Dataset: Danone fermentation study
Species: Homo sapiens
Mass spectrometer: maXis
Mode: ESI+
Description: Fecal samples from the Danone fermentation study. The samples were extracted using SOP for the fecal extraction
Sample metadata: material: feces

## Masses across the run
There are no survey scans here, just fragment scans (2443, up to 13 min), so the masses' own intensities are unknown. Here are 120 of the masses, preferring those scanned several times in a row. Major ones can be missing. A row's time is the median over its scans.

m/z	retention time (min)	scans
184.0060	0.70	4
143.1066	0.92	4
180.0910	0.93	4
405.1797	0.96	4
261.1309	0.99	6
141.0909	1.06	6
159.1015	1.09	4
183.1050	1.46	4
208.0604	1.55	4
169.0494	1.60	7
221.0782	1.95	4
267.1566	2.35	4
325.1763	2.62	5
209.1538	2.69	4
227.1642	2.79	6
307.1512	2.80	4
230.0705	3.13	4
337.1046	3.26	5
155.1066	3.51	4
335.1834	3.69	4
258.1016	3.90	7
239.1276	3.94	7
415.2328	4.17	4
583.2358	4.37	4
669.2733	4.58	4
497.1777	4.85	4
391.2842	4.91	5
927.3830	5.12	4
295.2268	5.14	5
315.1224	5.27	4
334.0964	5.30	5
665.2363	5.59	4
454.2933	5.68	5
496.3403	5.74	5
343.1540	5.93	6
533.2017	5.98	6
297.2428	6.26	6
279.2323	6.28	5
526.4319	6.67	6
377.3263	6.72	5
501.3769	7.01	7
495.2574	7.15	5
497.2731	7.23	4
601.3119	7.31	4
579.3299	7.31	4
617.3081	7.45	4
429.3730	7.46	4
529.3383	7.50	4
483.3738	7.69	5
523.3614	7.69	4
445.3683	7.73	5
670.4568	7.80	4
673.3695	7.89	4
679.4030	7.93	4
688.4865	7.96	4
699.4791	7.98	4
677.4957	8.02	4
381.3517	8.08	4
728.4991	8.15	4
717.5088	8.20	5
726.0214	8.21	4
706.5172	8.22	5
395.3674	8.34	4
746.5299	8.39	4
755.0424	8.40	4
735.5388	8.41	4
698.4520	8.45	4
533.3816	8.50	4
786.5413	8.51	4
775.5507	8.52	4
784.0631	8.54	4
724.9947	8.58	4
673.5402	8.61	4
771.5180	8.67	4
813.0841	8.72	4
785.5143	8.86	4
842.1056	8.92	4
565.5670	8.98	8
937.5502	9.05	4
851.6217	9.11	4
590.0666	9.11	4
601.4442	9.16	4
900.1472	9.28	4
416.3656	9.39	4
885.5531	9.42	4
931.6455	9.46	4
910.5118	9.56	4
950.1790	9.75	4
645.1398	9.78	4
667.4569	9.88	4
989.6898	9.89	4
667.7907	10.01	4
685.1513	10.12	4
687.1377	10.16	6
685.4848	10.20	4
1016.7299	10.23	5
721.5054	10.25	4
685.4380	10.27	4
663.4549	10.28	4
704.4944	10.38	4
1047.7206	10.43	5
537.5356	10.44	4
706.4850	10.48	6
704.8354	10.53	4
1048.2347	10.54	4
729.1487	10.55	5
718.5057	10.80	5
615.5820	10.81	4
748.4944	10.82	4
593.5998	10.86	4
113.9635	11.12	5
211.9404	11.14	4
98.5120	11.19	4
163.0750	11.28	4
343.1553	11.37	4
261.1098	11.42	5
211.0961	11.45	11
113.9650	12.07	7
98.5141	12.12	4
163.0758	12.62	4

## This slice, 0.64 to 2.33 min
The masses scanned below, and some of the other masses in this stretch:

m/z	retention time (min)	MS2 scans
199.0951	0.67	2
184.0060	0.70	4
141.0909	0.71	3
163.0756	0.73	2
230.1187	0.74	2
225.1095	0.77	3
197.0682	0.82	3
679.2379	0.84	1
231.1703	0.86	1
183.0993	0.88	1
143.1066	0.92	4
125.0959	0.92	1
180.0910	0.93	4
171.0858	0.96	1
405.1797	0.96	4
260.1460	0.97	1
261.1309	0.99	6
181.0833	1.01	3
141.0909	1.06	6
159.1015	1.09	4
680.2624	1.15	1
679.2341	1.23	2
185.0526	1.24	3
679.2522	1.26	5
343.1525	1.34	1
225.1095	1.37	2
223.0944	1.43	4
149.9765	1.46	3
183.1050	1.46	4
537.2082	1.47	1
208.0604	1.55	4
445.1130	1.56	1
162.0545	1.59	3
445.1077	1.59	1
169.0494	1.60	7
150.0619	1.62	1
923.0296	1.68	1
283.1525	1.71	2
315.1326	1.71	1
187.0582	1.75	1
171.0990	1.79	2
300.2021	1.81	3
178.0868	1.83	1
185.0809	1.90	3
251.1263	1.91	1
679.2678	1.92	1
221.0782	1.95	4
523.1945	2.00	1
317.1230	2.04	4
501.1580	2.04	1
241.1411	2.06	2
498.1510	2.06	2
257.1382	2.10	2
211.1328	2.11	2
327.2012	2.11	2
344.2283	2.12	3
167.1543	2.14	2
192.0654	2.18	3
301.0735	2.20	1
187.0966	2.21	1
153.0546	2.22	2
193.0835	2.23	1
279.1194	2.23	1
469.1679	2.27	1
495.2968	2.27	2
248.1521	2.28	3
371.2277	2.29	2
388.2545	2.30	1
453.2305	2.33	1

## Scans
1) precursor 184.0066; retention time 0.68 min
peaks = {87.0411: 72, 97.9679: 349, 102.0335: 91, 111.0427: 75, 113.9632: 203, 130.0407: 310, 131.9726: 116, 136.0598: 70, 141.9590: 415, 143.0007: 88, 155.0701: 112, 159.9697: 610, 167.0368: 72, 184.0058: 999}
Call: Neutral losses: C3H6 to 141.9590. Fragments with one fitting formula: 102.0335 C7H4N+.

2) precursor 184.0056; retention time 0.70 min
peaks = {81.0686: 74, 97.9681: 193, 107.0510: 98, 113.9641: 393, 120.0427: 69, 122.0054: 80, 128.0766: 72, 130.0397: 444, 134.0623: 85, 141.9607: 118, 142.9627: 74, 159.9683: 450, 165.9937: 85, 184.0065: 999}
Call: Neutral losses: H2O to 165.9937.

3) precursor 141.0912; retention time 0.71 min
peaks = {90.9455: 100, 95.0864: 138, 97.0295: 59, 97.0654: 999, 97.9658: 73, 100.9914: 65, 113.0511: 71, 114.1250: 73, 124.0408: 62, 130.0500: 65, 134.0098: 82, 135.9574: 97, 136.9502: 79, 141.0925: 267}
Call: Composition C8H13O2+; not identified further. A better scan would help confirm this.
Fragment ions: 141.0925 precursor | 97.0654 C6H9O+ loss of C2H4O

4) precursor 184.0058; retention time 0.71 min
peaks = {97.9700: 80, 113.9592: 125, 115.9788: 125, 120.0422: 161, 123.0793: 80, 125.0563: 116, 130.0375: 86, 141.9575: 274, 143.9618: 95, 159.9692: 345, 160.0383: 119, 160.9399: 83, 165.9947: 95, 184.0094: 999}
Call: Neutral losses: H2O to 165.9947, C3H6 to 141.9575.

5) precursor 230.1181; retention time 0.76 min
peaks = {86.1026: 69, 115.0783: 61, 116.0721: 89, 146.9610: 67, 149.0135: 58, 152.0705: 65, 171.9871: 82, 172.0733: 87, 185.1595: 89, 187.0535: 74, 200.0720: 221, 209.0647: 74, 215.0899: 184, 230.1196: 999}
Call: Neutral losses: C6H6 to 152.0705. Fragments with one fitting formula: 152.0705 C8H10NO2+.

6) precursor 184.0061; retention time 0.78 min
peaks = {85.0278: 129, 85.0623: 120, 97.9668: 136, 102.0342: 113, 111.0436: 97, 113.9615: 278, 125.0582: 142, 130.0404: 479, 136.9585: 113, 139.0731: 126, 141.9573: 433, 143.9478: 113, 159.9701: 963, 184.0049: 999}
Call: Best ion formula, uncertain: C7H6NO3S+. The call may need more than this one scan. Much of the strong signal is not assigned to this ion.

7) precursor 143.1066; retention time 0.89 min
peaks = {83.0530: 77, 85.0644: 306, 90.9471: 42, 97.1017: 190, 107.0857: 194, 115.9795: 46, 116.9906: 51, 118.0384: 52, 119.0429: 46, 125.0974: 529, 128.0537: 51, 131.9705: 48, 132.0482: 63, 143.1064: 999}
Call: Composition C8H15O2+; not identified further. A better scan would help confirm this.
Fragment ions: 143.1064 precursor | 107.0857 C8H11+ loss of 2 H2O | 97.1017 C7H13+ loss of CH2O2 | 85.0644 C5H9O+ loss of C3H6O

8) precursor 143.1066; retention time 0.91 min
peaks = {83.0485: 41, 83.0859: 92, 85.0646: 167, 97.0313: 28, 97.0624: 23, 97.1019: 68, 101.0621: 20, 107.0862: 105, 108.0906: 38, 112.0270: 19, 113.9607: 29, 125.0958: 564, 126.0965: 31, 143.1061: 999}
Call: Likely formula C8H14O2 ([M+H]+, ion C8H15O2+). A better scan would help confirm this.
Fragment ions: 143.1061 precursor | 125.0958 C8H13O+ loss of H2O | 107.0862 C8H11+ loss of 2 H2O | 97.1019 C7H13+ loss of CH2O2 | 85.0646 C5H9O+ loss of C3H6O | 83.0859 C6H11+ loss of C2H4O2 | 83.0485 C5H7O+ loss of C3H8O
Possible structures for C8H14O2 [M+H]+ (probability): gamma-Octanolactone, CCCCC1CCC(=O)O1: 9% | 3,6-Octanedione, CCC(=O)CCC(=O)CC: 4% | 6-methylheptane-2,5-dione, CC(=O)CCC(=O)C(C)C: 3% | 3-methylheptane-2,6-dione, CC(=O)CCC(C)C(C)=O: 3% | 2,5-Octanedione, CCCC(=O)CCC(C)=O: 3% | none of these: 78%

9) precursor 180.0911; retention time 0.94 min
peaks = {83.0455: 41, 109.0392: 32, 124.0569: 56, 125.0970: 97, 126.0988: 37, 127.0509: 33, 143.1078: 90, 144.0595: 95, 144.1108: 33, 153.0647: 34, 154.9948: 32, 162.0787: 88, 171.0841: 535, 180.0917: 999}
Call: Unassigned.

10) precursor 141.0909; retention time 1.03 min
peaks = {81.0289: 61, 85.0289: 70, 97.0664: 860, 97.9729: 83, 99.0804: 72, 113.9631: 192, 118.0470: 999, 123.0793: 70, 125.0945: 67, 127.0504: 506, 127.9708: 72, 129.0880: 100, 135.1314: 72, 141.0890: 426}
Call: Composition C8H13O2+; not identified further. A better scan would help confirm this. Much of the strong signal is not assigned to this ion.

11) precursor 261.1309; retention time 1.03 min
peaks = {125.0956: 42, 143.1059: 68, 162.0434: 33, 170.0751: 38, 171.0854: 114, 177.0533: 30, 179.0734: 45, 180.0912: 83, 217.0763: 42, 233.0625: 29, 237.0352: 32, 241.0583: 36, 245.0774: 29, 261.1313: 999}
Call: Best ion formula, uncertain: C10H22NaO6+. Another ion of the same compound would help confirm this.

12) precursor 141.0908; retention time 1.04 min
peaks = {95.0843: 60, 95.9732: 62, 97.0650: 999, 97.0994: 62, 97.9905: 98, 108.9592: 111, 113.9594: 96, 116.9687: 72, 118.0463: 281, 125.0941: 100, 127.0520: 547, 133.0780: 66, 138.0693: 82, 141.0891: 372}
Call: Composition C8H13O2+; not identified further. A better scan would help confirm this.

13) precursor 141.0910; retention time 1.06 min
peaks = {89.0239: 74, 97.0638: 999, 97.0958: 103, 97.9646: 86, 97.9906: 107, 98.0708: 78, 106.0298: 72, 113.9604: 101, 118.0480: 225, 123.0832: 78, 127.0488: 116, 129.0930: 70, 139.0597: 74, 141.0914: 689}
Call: Composition C8H13O2+; not identified further. A better scan would help confirm this.
Fragment ions: 141.0914 precursor | 97.0638 C6H9O+ loss of C2H4O

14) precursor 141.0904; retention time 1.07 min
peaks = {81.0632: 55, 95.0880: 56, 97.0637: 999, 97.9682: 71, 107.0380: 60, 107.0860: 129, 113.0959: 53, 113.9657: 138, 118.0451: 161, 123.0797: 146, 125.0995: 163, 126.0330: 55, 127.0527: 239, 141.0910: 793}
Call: Composition C8H13O2+; not identified further. A better scan would help confirm this.
Fragment ions: 141.0910 precursor | 123.0797 C8H11O+ loss of H2O | 113.0959 C7H13O+ loss of CO | 97.0637 C6H9O+ loss of C2H4O

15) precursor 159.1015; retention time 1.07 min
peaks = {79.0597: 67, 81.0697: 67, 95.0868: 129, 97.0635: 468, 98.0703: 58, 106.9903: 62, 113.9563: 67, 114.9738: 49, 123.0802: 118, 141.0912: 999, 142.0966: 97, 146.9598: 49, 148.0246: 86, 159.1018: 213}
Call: Likely formula C8H14O3 ([M+H]+, ion C8H15O3+). A better scan would help confirm this.
Fragment ions: 159.1018 precursor | 141.0912 C8H13O2+ loss of H2O | 123.0802 C8H11O+ loss of 2 H2O | 81.0697 C6H9+ loss of C2H6O3

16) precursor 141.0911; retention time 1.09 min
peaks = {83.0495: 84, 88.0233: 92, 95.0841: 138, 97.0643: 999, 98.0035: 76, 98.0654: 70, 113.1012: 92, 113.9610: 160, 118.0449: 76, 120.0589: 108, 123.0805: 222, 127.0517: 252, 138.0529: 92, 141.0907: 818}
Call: Appears at about the same time as scan 15, and the two masses fit one molecule, C8H14O3, as [M+H]+ there and [M+H-H2O]+ here. So this ion is probably C8H13O2+.
Fragment ions: 141.0907 precursor | 123.0805 C8H11O+ loss of H2O | 97.0643 C6H9O+ loss of C2H4O | 83.0495 C5H7O+ loss of C3H6O

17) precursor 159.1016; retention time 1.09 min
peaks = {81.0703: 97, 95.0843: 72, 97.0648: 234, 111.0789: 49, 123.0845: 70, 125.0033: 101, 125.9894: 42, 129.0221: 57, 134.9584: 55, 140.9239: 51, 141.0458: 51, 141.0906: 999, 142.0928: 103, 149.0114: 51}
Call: Likely formula C8H14O3 ([M+H]+, ion C8H15O3+). A better scan would help confirm this.
Fragment ions: 141.0906 C8H13O2+ loss of H2O | 97.0648 C6H9O+ loss of C2H6O2 | 81.0703 C6H9+ loss of C2H6O3

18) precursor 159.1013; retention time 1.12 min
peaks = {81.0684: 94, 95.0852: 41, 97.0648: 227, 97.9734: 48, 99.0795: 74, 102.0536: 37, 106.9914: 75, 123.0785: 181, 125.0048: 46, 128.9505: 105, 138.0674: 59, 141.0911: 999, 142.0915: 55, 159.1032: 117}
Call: Likely formula C8H14O3 ([M+H]+, ion C8H15O3+). A better scan would help confirm this.
Fragment ions: 159.1032 precursor | 141.0911 C8H13O2+ loss of H2O | 99.0795 C6H11O+ loss of C2H4O2 | 97.0648 C6H9O+ loss of C2H6O2 | 95.0852 C7H11+ loss of CH2O2 + H2O

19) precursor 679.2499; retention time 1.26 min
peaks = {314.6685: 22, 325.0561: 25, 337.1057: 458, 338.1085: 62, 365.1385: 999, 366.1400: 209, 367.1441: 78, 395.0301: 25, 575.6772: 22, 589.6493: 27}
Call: Candidate ion formulas, none certain: C27H43N4O14S+, score 0.13.

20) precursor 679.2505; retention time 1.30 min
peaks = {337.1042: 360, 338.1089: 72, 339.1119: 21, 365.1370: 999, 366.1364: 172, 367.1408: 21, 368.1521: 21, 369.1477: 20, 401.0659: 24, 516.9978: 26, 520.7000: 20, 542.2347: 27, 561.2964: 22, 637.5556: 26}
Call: Candidate ion formulas, none certain: C36H43N2O7S2+, score 0.12.

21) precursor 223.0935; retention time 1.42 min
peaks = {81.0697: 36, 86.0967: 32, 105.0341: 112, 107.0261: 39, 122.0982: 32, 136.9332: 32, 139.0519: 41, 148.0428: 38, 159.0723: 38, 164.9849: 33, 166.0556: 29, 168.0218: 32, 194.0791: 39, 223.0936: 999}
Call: Fragments with one fitting formula: 81.0697 C6H9+.

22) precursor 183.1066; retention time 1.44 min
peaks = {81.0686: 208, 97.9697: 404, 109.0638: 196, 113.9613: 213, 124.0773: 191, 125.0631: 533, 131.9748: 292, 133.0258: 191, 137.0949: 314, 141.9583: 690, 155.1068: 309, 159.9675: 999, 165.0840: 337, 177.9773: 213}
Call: Reads as inorganic or metal-containing ion. A better scan would help confirm this.

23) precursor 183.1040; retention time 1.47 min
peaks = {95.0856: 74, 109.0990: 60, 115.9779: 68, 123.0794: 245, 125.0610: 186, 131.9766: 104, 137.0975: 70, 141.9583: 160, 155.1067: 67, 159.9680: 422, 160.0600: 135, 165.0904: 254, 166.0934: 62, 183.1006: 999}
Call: Reads as inorganic or metal-containing ion. A better scan would help confirm this.

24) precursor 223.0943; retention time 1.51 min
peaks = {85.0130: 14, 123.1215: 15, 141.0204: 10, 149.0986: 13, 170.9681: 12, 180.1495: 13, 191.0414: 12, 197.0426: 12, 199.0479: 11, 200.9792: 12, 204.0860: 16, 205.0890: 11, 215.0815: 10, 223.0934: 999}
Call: Best ion formula, uncertain: C10H16NaO4+. A better scan would help confirm this.

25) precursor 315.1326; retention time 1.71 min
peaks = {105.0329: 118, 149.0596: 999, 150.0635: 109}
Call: Candidate ion formulas, none certain: C17H19N2O4+, score 0.26.

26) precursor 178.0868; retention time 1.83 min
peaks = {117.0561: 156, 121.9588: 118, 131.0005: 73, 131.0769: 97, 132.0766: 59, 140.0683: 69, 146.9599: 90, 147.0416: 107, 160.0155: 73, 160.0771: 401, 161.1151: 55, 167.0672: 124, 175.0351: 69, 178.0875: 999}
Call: Composition C10H12NO2+; not identified further. A better scan would help confirm this.

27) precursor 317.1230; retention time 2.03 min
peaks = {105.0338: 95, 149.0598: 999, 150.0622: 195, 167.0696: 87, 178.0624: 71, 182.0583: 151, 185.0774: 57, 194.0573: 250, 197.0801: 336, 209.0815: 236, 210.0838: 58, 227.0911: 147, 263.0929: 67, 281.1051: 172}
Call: Composition C14H21O8+; not identified further. Possibly formed in the source.
Fragment ions: 227.0911 C11H15O5+ loss of C3H6O3 | 209.0815 C11H13O4+ | 197.0801 C10H13O4+ | 194.0573 C10H10O4+• | 167.0696 C9H11O3+ | 149.0598 C9H9O2+ | 105.0338 C7H5O+

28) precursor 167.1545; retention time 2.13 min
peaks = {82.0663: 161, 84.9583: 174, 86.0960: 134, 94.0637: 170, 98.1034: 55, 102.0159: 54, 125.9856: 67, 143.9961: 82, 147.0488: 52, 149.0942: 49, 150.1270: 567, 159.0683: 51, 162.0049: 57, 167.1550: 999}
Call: Best ion formula, uncertain: C10H19N2+.
Fragment ions: 167.1550 precursor | 150.1270 C10H16N+ loss of NH3 | 86.0960 C5H12N+ loss of C5H7N

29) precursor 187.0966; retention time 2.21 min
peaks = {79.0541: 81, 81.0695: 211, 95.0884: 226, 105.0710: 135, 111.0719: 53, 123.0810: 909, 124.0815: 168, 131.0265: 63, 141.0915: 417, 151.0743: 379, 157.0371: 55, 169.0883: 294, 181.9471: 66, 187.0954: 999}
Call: Likely formula C9H14O4 ([M+H]+, ion C9H15O4+).
Fragment ions: 187.0954 precursor | 151.0743 C9H11O2+ loss of 2 H2O | 141.0915 C8H13O2+ loss of CH2O2 | 123.0810 C8H11O+ loss of CH2O2 + H2O | 81.0695 C6H9+ | 79.0541 C6H7+
Possible structures for C9H14O4 [M+H]+ (probability): 3-(7-oxooxepan-2-yl)propanoic acid, O=C(O)CCC1CCCCC(=O)O1: 6% | none of these: 94%

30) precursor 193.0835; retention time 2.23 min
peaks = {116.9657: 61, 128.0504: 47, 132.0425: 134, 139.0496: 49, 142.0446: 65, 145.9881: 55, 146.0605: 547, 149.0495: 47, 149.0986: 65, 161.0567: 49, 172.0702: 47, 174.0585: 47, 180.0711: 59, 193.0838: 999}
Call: Composition C9H14NaO3+; not identified further. Another ion of the same compound would help confirm this.

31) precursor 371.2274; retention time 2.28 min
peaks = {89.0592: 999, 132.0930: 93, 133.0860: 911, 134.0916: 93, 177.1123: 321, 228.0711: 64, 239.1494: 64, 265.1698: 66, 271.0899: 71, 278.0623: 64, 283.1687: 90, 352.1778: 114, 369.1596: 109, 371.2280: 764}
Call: Composition C16H35O9+; not identified further.
Fragment ions: 371.2280 precursor | 239.1494 C10H23O6+ | 177.1123 C8H17O4+ | 133.0860 C6H13O3+ | 89.0592 C4H9O2+

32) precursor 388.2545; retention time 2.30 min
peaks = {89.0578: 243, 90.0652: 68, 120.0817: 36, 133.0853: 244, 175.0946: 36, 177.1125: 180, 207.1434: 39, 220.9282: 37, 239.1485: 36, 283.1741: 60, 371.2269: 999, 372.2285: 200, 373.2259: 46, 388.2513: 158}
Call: [M+NH4]+ of C16H34O9, probably Octaethylene glycol, OCCOCCOCCOCCOCCOCCOCCOCCO. A better scan would help confirm this.
Fragment ions: 388.2513 precursor | 371.2269 C16H35O9+ loss of NH3 | 283.1741 C12H27O7+ | 177.1125 C8H17O4+ | 133.0853 C6H13O3+
Possible structures for C16H34O9 [M+NH4]+ (probability): Octaethylene glycol, OCCOCCOCCOCCOCCOCCOCCOCCO: 78% | none of these: 22%

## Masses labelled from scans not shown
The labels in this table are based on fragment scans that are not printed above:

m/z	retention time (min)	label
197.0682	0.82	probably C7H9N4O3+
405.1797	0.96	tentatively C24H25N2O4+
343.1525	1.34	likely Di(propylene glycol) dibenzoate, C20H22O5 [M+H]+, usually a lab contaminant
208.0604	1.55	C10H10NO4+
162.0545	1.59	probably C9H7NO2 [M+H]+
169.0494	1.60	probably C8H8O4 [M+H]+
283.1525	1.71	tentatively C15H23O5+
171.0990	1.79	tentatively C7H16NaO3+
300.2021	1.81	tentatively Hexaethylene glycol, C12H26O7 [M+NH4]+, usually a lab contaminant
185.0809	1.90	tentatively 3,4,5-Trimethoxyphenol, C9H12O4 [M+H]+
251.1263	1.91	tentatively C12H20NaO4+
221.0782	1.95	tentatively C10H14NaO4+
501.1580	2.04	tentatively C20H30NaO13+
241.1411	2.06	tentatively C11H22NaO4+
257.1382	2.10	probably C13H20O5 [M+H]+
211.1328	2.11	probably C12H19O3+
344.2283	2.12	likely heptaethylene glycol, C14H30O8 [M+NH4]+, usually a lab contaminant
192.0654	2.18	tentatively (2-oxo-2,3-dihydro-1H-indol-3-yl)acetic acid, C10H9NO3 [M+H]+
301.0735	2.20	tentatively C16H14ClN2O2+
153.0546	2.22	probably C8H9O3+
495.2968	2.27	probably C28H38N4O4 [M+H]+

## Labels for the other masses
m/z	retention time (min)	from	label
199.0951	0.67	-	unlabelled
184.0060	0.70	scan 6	tentatively C7H6NO3S+ (the spectrum may be mixed)
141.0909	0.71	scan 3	probably C8H13O2+
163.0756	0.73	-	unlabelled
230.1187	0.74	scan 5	unlabelled
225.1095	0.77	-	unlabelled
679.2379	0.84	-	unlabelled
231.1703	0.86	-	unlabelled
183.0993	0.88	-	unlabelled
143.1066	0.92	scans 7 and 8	probably C8H14O2 [M+H]+
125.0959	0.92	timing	probably [M+H-H2O]+ of the molecule that gives 143.1066 (C8H14O2)
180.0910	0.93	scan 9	unlabelled
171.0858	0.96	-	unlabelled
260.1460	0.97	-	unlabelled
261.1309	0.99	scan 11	tentatively C10H22NaO6+
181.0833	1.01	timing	probably [M+Na]+ of the molecule that gives 159.1015 (C8H14O3)
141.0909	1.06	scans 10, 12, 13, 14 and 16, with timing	probably [M+H-H2O]+ of the molecule that gives 159.1015 (C8H14O3)
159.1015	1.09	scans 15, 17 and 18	probably C8H14O3 [M+H]+
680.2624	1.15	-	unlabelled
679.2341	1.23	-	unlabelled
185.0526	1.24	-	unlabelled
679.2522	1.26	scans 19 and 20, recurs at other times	unlabelled (perhaps background, or a peak's tail)
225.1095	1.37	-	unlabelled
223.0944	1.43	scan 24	tentatively C10H16NaO4+
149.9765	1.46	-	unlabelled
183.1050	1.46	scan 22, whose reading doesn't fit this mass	unlabelled
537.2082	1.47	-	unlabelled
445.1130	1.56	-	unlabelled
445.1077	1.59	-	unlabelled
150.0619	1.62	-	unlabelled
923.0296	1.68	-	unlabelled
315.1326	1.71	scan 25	unlabelled
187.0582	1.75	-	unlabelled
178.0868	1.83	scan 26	probably C10H12NO2+
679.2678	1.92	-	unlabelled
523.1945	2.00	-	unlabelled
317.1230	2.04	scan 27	C14H21O8+
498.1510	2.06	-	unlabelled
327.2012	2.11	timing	probably [M+H]+ of the molecule that gives 344.2283 (likely heptaethylene glycol), usually a lab contaminant
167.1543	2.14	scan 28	tentatively C10H19N2+
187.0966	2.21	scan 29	probably C9H14O4 [M+H]+
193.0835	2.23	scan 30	probably C9H14NaO3+
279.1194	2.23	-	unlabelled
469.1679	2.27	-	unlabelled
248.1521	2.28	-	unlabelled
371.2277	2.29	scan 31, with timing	probably [M+H]+ of the molecule that gives 388.2545 (likely Octaethylene glycol), usually a lab contaminant
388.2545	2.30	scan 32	likely Octaethylene glycol, C16H34O9 [M+NH4]+, usually a lab contaminant
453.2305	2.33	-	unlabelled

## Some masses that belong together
- At 0.92 min, 2 masses probably come from one molecule, C8H14O2: 143.1066 [M+H]+ and 125.0959 [M+H-H2O]+.
- At 1.09 min, 3 masses probably come from one molecule, C8H14O3: 159.1015 [M+H]+, 181.0833 [M+Na]+ and 141.0909 [M+H-H2O]+.
- At 2.12 min, 2 masses probably come from one molecule, likely heptaethylene glycol (C14H30O8), usually a lab contaminant: 344.2283 [M+NH4]+ and 327.2012 [M+H]+.
- At 2.30 min, 2 masses probably come from one molecule, likely Octaethylene glycol (C16H34O9), usually a lab contaminant: 388.2545 [M+NH4]+ and 371.2277 [M+H]+.